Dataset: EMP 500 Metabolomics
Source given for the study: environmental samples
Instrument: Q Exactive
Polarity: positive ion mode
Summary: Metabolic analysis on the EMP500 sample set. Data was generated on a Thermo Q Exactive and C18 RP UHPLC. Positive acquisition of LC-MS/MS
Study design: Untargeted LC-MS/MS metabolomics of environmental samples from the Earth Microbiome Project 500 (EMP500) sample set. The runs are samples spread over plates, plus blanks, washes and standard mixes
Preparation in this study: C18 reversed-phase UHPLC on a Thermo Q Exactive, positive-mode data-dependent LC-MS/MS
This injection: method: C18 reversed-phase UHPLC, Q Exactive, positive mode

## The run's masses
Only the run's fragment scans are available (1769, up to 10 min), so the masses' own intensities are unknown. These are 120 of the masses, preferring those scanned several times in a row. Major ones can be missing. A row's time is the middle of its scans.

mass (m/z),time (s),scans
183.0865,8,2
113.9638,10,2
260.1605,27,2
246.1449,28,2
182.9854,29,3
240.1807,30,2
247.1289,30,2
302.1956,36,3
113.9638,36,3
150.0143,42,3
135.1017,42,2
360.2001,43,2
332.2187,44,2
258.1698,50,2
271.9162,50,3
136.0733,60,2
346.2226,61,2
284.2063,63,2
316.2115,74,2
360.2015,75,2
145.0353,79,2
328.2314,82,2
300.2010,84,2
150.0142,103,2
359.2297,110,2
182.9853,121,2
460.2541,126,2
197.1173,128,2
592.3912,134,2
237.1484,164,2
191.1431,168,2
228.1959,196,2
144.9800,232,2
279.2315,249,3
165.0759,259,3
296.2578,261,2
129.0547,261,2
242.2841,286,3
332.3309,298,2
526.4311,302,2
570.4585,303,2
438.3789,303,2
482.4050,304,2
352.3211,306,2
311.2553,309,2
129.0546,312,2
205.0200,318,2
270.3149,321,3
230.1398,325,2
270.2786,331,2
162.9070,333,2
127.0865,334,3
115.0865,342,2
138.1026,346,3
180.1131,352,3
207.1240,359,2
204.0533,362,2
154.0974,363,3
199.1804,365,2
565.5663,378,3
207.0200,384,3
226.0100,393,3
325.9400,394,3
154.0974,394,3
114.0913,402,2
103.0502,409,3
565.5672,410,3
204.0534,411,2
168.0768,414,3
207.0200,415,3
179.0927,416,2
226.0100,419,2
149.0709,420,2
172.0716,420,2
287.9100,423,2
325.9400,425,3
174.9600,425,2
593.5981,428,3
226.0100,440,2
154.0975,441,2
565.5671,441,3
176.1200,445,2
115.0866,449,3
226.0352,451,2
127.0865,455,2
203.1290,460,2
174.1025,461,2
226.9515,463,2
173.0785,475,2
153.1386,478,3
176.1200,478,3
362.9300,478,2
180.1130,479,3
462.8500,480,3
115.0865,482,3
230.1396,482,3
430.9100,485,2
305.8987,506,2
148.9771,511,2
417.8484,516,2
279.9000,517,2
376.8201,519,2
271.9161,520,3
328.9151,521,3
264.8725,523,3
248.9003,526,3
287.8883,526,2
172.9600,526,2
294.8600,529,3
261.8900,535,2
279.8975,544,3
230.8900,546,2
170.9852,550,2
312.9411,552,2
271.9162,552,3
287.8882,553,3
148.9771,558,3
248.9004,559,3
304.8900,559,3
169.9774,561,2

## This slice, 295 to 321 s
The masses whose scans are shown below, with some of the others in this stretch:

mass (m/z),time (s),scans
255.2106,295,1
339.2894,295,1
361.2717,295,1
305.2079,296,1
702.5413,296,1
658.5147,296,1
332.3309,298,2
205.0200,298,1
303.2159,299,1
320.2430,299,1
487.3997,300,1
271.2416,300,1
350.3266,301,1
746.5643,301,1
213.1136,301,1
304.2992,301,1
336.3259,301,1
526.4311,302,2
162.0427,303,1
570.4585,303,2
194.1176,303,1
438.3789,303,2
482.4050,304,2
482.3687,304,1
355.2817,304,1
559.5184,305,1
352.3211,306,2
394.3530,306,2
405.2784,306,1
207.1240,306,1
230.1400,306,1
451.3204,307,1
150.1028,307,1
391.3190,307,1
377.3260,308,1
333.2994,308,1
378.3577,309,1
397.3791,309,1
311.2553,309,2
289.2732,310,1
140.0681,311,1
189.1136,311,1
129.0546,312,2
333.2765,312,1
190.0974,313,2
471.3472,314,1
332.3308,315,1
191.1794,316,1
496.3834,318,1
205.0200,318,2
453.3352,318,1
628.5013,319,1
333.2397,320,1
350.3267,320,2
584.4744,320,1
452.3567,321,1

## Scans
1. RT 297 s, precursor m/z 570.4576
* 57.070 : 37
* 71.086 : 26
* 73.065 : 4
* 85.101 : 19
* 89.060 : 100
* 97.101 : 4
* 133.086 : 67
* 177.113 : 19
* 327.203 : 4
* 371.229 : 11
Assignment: [M+NH4]+ of C29H60O9; a weak lead is CCCCCCCCCCCCCOCCOCCOCCOCCOCCOCCOCCOCCO or something close to it. Likely class: Organooxygen compounds.
Possible structures for C29H60O9 [M+NH4]+ (probability):
CCCCCCCCCCCCCOCCOCCOCCOCCOCCOCCOCCOCCO, p=41%
CC(C)CCCCCCCCCCOCCOCCOCCOCCOCCOCCOCCOCCO, p=10%
other, p=49%
Peaks:
57.070: C4H9+
71.086: C5H11+
85.101: C6H13+
89.060: C4H9O2+
133.086: C6H13O3+
177.113: C8H17O4+
327.203: C14H31O8+
371.229: C16H35O9+

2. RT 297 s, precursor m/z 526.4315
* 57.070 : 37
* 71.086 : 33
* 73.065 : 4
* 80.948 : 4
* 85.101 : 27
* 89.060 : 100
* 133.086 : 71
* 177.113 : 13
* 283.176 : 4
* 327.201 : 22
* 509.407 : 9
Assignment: Likely CCCCCCCCCCCCCOCCOCCOCCOCCOCCOCCOCCO or a close isomer (C27H56O8, [M+NH4]+). Likely class: Organooxygen compounds.
Peaks:
57.070: C4H9+
71.086: C5H11+
85.101: C6H13+
327.201: C14H31O8+
509.407: C27H57O8+ (NH3 lost)

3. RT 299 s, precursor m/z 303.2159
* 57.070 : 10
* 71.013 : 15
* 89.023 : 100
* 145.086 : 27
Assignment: Tentatively dibutyl 2-butoxybutanedioate, CCCCOC(=O)CC(OCCCC)C(=O)OCCCC (C16H30O5, [M+H]+).
Possible structures for C16H30O5 [M+H]+ (probability):
dibutyl 2-butoxybutanedioate, CCCCOC(=O)CC(OCCCC)C(=O)OCCCC, p=60%
bis(2-methylpropyl) 2-(2-methylpropoxy)butanedioate, CC(C)COC(=O)CC(OCC(C)C)C(=O)OCC(C)C, p=9%
other, p=31%
Peaks:
57.070: C4H9+
71.013: C3H3O2+
89.023: C3H5O3+
145.086: C7H13O3+

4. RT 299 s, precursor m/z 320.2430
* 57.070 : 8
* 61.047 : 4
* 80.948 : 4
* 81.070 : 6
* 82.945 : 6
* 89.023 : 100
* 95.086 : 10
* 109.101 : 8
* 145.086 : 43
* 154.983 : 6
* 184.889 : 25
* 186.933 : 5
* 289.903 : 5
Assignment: Elutes with scan 3, and together they fit one molecule, C16H30O5, as [M+H]+ there and [M+NH4]+ here. That would make the ion C16H34NO5+.
Peaks:
57.070: C4H9+
81.070: C6H9+
89.023: C3H5O3+
95.086: C7H11+
109.101: C8H13+
145.086: C7H13O3+

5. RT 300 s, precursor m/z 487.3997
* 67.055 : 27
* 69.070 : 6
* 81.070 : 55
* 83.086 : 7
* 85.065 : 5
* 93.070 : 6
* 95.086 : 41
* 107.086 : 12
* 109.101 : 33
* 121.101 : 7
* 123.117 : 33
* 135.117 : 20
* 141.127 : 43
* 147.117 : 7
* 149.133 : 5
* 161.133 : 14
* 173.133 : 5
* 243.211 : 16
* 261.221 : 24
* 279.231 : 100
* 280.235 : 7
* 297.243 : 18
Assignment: Tentative formulas, best first: C28H55O6+ 0.64. The first would be C28H54O6 as [M+H]+. Under C28H55O6+: fragments: 297.243 C18H33O3+, 261.221 C18H29O+, 243.211 C18H27+, 173.133 C13H17+, 161.133 C12H17+, 149.133 C11H17+, 147.117 C11H15+, 141.127 C9H17O+, 135.117 C10H15+, 123.117 C9H15+, 121.101 C9H13+, 109.101 C8H13+, 107.086 C8H11+, 95.086 C7H11+, 93.070 C7H9+, 85.065 C5H9O+, 83.086 C6H11+, 81.070 C6H9+, 69.070 C5H9+, 67.055 C5H7+. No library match.

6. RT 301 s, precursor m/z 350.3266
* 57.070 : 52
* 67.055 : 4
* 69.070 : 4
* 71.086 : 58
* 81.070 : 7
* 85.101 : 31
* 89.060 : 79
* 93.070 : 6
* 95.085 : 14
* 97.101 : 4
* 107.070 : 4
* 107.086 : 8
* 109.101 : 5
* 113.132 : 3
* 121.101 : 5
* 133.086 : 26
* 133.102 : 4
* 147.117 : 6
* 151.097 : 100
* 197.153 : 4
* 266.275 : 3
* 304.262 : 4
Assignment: [M+NH4]+ of C19H40O4; a weak lead is 2-[2-(2-tridecoxyethoxy)ethoxy]ethanol, CCCCCCCCCCCCCOCCOCCOCCO or something close to it.
Peaks:
57.070: C4H9+
67.055: C5H7+
71.086: C5H11+
81.070: C6H9+
85.101: C6H13+
93.070: C7H9+
95.085: C7H11+
97.101: C7H13+
107.070: C4H11O3+
107.086: C8H11+
109.101: C8H13+
121.101: C9H13+
147.117: C11H15+
151.097: C6H15O4+

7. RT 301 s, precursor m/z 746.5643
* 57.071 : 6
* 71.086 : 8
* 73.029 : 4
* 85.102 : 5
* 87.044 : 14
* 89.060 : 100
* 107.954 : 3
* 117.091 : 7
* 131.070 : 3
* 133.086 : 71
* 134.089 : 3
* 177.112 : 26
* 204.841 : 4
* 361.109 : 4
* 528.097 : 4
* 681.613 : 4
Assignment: Ion C37H80NO13+, likely [M+NH4]+ of C37H76O13; structure open. Likely class: Organooxygen compounds.
Possible structures for C37H76O13 [M+NH4]+ (probability):
CCCCCCCCCCCCCOCCOCCOCCOCCOCCOCCOCCOCCOCCOCCOCCOCCO, p=46%
CC(C)CCCCCCCCCCOCCOCCOCCOCCOCCOCCOCCOCCOCCOCCOCCOCCO, p=4%
other, p=50%
Peaks:
57.071: C4H9+
71.086: C5H11+
73.029: C3H5O2+
85.102: C6H13+
87.044: C4H7O2+
89.060: C4H9O2+
117.091: C6H13O2+
133.086: C6H13O3+
177.112: C8H17O4+

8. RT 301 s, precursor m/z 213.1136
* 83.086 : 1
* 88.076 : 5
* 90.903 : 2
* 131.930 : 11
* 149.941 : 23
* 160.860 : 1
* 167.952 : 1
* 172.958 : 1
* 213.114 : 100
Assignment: Reads as inorganic or metal-containing ion.

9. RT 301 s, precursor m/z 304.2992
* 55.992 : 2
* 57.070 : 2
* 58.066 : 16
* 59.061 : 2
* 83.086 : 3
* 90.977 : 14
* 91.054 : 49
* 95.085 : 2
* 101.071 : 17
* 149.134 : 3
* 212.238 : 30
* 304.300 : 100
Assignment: Likely Benzododecinium, CCCCCCCCCCCC[N+](C)(C)Cc1ccccc1 or a close isomer (C21H38N, [M]+).
Peaks:
57.070: C4H9+
58.066: C3H8N+
83.086: C6H11+
91.054: C7H7+
95.085: C7H11+
212.238: C14H30N+ (C7H8 lost)
304.300: C21H38N+ precursor

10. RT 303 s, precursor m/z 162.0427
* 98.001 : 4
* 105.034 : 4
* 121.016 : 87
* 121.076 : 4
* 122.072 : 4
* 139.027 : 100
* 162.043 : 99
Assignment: Likely calcium adduct ion: CaC2H10N4O2+.

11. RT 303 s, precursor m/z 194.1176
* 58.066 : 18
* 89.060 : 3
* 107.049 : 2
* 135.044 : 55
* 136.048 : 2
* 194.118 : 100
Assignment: Ion C11H16NO2+, likely [M]+ of C11H16NO2; structure open.
Possible structures for C11H16NO2 [M]+ (probability):
(4-carboxyphenyl)methyl-trimethylazanium, C[N+](C)(C)Cc1ccc(C(=O)O)cc1, p=57%
(3-carboxyphenyl)methyl-trimethylazanium, C[N+](C)(C)Cc1cccc(C(=O)O)c1, p=6%
other, p=37%
Peaks:
58.066: C3H8N+
107.049: C7H7O+ (C4H9NO lost)
135.044: C8H7O2+ (C3H9N lost)
194.118: C11H16NO2+ precursor

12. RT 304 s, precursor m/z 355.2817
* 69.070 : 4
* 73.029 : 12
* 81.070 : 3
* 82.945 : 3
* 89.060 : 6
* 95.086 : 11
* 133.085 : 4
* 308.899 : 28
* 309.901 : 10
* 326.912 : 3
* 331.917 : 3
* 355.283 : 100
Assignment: Appears at about the same time as scan 6, and the two masses fit one molecule, C19H40O4, as [M+NH4]+ there and [M+Na]+ here. The ion is then C19H40NaO4+.

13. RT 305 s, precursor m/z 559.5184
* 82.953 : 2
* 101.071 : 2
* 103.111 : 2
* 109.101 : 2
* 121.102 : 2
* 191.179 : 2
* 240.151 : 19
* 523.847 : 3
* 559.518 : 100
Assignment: Best ion formula, uncertain: C36H67N2O2+. This scan alone may not settle the call.
Peaks:
101.071: C4H9N2O+
109.101: C8H13+
121.102: C9H13+
191.179: C14H23+
240.151: C17H20O+•
559.518: C36H67N2O2+ precursor

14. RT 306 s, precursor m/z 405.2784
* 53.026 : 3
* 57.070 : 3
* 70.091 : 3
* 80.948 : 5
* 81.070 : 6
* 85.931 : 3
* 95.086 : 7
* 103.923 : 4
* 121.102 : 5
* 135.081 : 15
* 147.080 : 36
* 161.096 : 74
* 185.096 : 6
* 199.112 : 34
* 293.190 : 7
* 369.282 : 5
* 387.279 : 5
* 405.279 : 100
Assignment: Best ion formula, uncertain: C28H37O2+.
Possible structures for C28H36O2 [M+H]+ (probability):
CCC=COc1ccccc1C(CCC)c1cccc(OC=CCC)c1C=CCC, p=11%
other, p=89%
Peaks:
81.070: C6H9+
95.086: C7H11+
121.102: C9H13+
135.081: C9H11O+
147.080: C10H11O+
161.096: C11H13O+
185.096: C13H13O+
199.112: C14H15O+
293.190: C21H25O+
405.279: C28H37O2+ precursor

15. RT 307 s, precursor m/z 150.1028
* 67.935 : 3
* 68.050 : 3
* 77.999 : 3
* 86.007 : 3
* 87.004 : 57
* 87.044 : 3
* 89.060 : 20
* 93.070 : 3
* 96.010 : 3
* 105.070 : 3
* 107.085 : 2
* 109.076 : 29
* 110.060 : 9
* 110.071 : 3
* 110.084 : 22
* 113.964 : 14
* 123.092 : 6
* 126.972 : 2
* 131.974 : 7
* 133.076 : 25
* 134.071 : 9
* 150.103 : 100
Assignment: Ion formula C8H12N3+; adduct and structure open. This scan alone may not settle the call.

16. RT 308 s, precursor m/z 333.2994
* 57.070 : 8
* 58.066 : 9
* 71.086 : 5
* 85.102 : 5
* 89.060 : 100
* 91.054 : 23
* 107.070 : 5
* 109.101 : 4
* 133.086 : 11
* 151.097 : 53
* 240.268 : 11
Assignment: [M+H]+ of C19H40O4; a weak lead is 2-[2-(2-tridecoxyethoxy)ethoxy]ethanol, CCCCCCCCCCCCCOCCOCCOCCO or something close to it.
Peaks:
57.070: C4H9+
71.086: C5H11+
85.102: C6H13+
91.054: C7H7+
107.070: C4H11O3+
109.101: C8H13+
151.097: C6H15O4+

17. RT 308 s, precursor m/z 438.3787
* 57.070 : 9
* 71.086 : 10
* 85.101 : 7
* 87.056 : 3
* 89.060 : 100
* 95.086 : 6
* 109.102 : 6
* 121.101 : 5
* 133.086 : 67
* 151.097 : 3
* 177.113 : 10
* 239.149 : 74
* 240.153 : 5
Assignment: Ion C23H52NO6+, likely [M+NH4]+ of C23H48O6; structure open.
Possible structures for C23H48O6 [M+NH4]+ (probability):
2-[2-[2-[2-(2-tridecoxyethoxy)ethoxy]ethoxy]ethoxy]ethanol, CCCCCCCCCCCCCOCCOCCOCCOCCOCCO, p=13%
CCCCCCCCCCCC(C)OCCOCCOCCOCCOCCO (in silico), p=8%
CCCCCCCC(CCCCC)OCCOCCOCCOCCOCCO, p=3%
other, p=76%
Peaks:
57.070: C4H9+
71.086: C5H11+
85.101: C6H13+
95.086: C7H11+
109.102: C8H13+
121.101: C9H13+
239.149: C10H23O6+

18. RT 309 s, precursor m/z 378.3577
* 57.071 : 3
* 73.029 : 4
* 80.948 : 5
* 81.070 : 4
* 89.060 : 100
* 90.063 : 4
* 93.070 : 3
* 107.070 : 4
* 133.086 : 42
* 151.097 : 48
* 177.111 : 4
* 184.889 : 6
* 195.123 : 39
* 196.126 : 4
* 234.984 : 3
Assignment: Best ion formula, uncertain: C21H48NO4+.
Possible structures for C21H44O4 [M+NH4]+ (probability):
2-[2-(2-pentadecoxyethoxy)ethoxy]ethanol, CCCCCCCCCCCCCCCOCCOCCOCCO, p=47%
other, p=53%
Peaks:
107.070: C4H11O3+
151.097: C6H15O4+

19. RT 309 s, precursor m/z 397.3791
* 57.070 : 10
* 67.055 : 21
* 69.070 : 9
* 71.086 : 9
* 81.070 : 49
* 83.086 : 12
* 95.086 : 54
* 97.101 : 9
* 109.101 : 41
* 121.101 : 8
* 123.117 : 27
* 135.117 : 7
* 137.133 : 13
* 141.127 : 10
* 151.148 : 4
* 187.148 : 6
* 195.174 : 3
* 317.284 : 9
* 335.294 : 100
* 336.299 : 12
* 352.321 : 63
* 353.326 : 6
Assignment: Best ion formula, uncertain: C24H49N2O2+. Another ion of the same compound would help confirm this.
Peaks:
57.070: C4H9+
67.055: C5H7+
69.070: C5H9+
71.086: C5H11+
81.070: C6H9+
83.086: C6H11+
95.086: C7H11+
97.101: C7H13+
109.101: C8H13+
121.101: C9H13+
123.117: C9H15+
135.117: C10H15+
137.133: C10H17+
141.127: C9H17O+
187.148: C14H19+
352.321: C22H42NO2+ (C2H7N lost)

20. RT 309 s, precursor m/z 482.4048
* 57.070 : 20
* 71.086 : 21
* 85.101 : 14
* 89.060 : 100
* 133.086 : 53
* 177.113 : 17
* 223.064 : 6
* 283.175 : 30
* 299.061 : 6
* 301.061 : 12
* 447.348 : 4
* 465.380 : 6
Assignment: Ion C25H56NO7+, likely [M+NH4]+ of C25H52O7; structure open. Likely class: Organooxygen compounds.
Possible structures for C25H52O7 [M+NH4]+ (probability):
CCCCCCCCCCCCCOCCOCCOCCOCCOCCOCCO, p=28%
CCCCCCCCCCCC(C)OCCOCCOCCOCCOCCOCCO (in silico), p=6%
other, p=66%
Peaks:
57.070: C4H9+
71.086: C5H11+
85.101: C6H13+
283.175: C12H27O7+
465.380: C25H53O7+ (NH3 lost)

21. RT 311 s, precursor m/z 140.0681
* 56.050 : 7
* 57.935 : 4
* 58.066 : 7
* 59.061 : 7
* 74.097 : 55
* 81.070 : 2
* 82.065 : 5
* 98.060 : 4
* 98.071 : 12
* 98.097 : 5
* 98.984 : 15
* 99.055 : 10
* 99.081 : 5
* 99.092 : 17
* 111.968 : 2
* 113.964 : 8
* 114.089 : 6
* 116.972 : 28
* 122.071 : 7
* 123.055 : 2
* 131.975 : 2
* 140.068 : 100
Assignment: By mass alone: 99.055 C4H7N2O+, 98.071 C4H8N3+, 98.060 C5H8NO+, 58.066 C3H8N+, 56.050 C3H6N+. No formula scored well. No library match.

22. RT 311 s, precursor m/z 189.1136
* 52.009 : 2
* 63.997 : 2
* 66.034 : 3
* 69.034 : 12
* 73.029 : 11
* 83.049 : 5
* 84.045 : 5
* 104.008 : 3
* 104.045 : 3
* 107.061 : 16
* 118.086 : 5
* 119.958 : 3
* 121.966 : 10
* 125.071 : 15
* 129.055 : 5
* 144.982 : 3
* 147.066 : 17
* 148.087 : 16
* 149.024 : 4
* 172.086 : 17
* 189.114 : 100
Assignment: Ion formula C10H13N4+; adduct and structure open. This scan alone may not settle the call.

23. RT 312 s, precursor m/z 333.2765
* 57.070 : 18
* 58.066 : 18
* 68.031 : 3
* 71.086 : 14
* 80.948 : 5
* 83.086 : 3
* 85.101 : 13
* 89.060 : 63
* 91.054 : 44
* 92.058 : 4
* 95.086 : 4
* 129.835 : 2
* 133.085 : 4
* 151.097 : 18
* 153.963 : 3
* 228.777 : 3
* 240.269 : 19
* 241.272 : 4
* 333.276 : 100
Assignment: Ion C20H38NaO2+, likely [M+Na]+ of C20H38O2; structure open. Another ion of the same compound would help confirm this.
Peaks:
57.070: C4H9+
71.086: C5H11+
83.086: C6H11+
85.101: C6H13+
91.054: C7H7+
95.086: C7H11+
333.276: C20H38NaO2+ precursor

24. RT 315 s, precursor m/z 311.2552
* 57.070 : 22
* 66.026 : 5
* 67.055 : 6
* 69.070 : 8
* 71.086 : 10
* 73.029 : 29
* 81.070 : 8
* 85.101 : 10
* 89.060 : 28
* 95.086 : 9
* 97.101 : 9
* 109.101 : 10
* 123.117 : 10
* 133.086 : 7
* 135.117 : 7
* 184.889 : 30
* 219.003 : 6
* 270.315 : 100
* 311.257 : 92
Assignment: By mass alone: 133.086 C6H13O3+, 109.101 C8H13+, 97.101 C7H13+, 95.086 C7H11+, 89.060 C4H9O2+, 85.101 C6H13+, 81.070 C6H9+, 73.029 C3H5O2+, 71.086 C5H11+, 69.070 C5H9+, 67.055 C5H7+, 57.070 C4H9+. No formula scored well. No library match.

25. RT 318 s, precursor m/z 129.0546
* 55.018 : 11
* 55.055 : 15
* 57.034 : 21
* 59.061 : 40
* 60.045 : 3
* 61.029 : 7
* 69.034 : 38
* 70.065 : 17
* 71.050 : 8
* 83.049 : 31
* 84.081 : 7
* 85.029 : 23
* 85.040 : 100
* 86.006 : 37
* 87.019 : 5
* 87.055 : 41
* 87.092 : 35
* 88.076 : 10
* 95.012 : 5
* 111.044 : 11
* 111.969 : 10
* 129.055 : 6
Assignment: Neutral losses: H2O to 111.044, CH2O2 to 83.049, C2H4O2 to 69.034, C2H2O3 to 55.055. By mass alone: 111.044 C6H7O2+, 87.055 C3H7N2O+, 85.040 C3H5N2O+, 85.029 C4H5O2+, 83.049 C5H7O+, 71.050 C4H7O+, 69.034 C4H5O+, 61.029 C2H5O2+, 59.061 C2H7N2+, 57.034 C3H5O+, 55.055 C4H7+, 55.018 C3H3O+. No formula scored well. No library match.

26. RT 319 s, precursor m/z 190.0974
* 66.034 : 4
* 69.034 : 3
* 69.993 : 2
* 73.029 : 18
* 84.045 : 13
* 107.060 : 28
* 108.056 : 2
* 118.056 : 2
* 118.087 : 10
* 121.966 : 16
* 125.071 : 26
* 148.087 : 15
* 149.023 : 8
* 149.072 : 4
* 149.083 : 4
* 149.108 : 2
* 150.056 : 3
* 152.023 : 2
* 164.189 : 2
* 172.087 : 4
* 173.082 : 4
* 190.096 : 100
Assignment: Ion C10H12N3O+, likely [M+H]+ of C10H11N3O; structure open.
Possible structures for C10H11N3O [M+H]+ (probability):
Cc1cc(C)n2c(=O)cc(C)nc2n1 (in silico), p=12%
other, p=88%
Peaks:
66.034: C4H4N+
69.034: C4H5O+
84.045: C4H6NO+
107.060: C6H7N2+ (C4H5NO lost)
108.056: C5H6N3+ (C5H6O lost)
125.071: C6H9N2O+ (C4H3N lost)
148.087: C8H10N3+ (C2H2O lost)
149.072: C8H9N2O+ (C2H3N lost)
149.083: C9H11NO+•
172.087: C10H10N3+ (H2O lost)
190.096: C10H12N3O+ precursor

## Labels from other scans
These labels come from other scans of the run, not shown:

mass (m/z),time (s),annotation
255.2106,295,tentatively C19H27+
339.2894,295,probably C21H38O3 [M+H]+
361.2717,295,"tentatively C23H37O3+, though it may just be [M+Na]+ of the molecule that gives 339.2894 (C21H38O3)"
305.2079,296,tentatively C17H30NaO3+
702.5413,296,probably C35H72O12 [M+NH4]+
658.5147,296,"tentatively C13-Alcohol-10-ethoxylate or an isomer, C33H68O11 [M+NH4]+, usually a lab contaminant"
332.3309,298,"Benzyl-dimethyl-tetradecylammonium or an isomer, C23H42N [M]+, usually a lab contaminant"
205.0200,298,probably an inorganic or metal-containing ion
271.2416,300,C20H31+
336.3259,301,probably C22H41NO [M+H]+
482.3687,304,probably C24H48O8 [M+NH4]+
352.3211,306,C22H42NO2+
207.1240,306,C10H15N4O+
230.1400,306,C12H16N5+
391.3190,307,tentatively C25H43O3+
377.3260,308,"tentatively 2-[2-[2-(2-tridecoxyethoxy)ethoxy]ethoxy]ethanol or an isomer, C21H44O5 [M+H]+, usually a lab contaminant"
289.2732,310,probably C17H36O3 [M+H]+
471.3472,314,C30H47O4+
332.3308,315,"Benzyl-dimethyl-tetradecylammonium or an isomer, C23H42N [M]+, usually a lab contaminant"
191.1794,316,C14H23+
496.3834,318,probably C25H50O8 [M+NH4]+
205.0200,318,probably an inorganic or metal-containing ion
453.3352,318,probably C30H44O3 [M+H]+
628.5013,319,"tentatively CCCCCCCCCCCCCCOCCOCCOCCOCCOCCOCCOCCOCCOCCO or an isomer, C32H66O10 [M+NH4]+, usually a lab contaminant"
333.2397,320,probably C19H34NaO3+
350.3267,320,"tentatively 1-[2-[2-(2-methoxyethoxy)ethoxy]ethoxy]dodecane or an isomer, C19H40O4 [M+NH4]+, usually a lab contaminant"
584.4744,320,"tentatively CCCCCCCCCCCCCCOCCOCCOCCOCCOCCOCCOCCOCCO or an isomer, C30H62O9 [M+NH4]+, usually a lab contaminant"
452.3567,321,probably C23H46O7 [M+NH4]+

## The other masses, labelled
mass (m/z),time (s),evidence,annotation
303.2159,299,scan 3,"tentatively dibutyl 2-butoxybutanedioate, C16H30O5 [M+H]+, usually a lab contaminant"
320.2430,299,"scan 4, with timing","probably [M+NH4]+ of the molecule that gives 303.2159 (tentatively dibutyl 2-butoxybutanedioate), usually a lab contaminant"
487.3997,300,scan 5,unknown
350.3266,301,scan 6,"tentatively 2-[2-(2-tridecoxyethoxy)ethoxy]ethanol or an isomer, C19H40O4 [M+NH4]+, usually a lab contaminant"
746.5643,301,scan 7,probably C37H76O13 [M+NH4]+
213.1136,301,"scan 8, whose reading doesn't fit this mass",unknown
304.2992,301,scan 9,"likely Benzododecinium or an isomer, C21H38N [M]+, usually a lab contaminant"
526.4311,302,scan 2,"likely CCCCCCCCCCCCCOCCOCCOCCOCCOCCOCCOCCO or an isomer, C27H56O8 [M+NH4]+, usually a lab contaminant"
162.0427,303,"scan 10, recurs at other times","probably a calcium adduct ion (perhaps background, or a peak's tail)"
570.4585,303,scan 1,"tentatively CCCCCCCCCCCCCOCCOCCOCCOCCOCCOCCOCCOCCO or an isomer, C29H60O9 [M+NH4]+, usually a lab contaminant"
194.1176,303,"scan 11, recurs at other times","probably C11H16NO2 [M]+ (perhaps background, or a peak's tail)"
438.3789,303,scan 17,"probably C23H48O6 [M+NH4]+, in a PEG-type series, so probably a contaminant"
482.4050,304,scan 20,"probably C25H52O7 [M+NH4]+, in a PEG-type series, so probably a contaminant"
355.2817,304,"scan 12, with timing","probably [M+Na]+ of the molecule that gives 333.2994 (tentatively 2-[2-(2-tridecoxyethoxy)ethoxy]ethanol or an isomer), usually a lab contaminant"
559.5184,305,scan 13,tentatively C36H67N2O2+
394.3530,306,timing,"probably [M+NH4]+ of the molecule that gives 377.3260 (C21H44O5), usually a lab contaminant"
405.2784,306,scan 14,tentatively C28H37O2+
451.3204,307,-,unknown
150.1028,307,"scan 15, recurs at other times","probably C8H12N3+ (perhaps background, or a peak's tail)"
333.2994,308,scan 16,"tentatively 2-[2-(2-tridecoxyethoxy)ethoxy]ethanol or an isomer, C19H40O4 [M+H]+, usually a lab contaminant"
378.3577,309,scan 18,tentatively C21H48NO4+
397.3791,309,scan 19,tentatively C24H49N2O2+
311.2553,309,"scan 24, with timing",probably [M+Na]+ of the molecule that gives 289.2732 (C17H36O3)
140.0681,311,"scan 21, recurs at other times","unknown (perhaps background, or a peak's tail)"
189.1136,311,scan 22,probably C10H13N4+
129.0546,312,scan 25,unknown
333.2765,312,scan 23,probably C20H38O2 [M+Na]+
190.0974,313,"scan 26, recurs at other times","probably C10H11N3O [M+H]+ (perhaps background, or a peak's tail)"

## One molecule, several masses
- At 299 s, 2 masses probably come from one molecule, tentatively dibutyl 2-butoxybutanedioate (C16H30O5), usually a lab contaminant: 303.2159 [M+H]+ and 320.2430 [M+NH4]+.
- At 308 s, 2 masses probably come from one molecule, tentatively 2-[2-[2-(2-tridecoxyethoxy)ethoxy]ethoxy]ethanol or an isomer (C21H44O5), usually a lab contaminant: 377.3260 [M+H]+ and 394.3530 [M+NH4]+.
- At 308 s, 2 masses probably come from one molecule, tentatively 2-[2-(2-tridecoxyethoxy)ethoxy]ethanol or an isomer (C19H40O4), usually a lab contaminant: 333.2994 [M+H]+ and 355.2817 [M+Na]+.
- At 310 s, 2 masses probably come from one molecule, C17H36O3: 289.2732 [M+H]+ and 311.2553 [M+Na]+.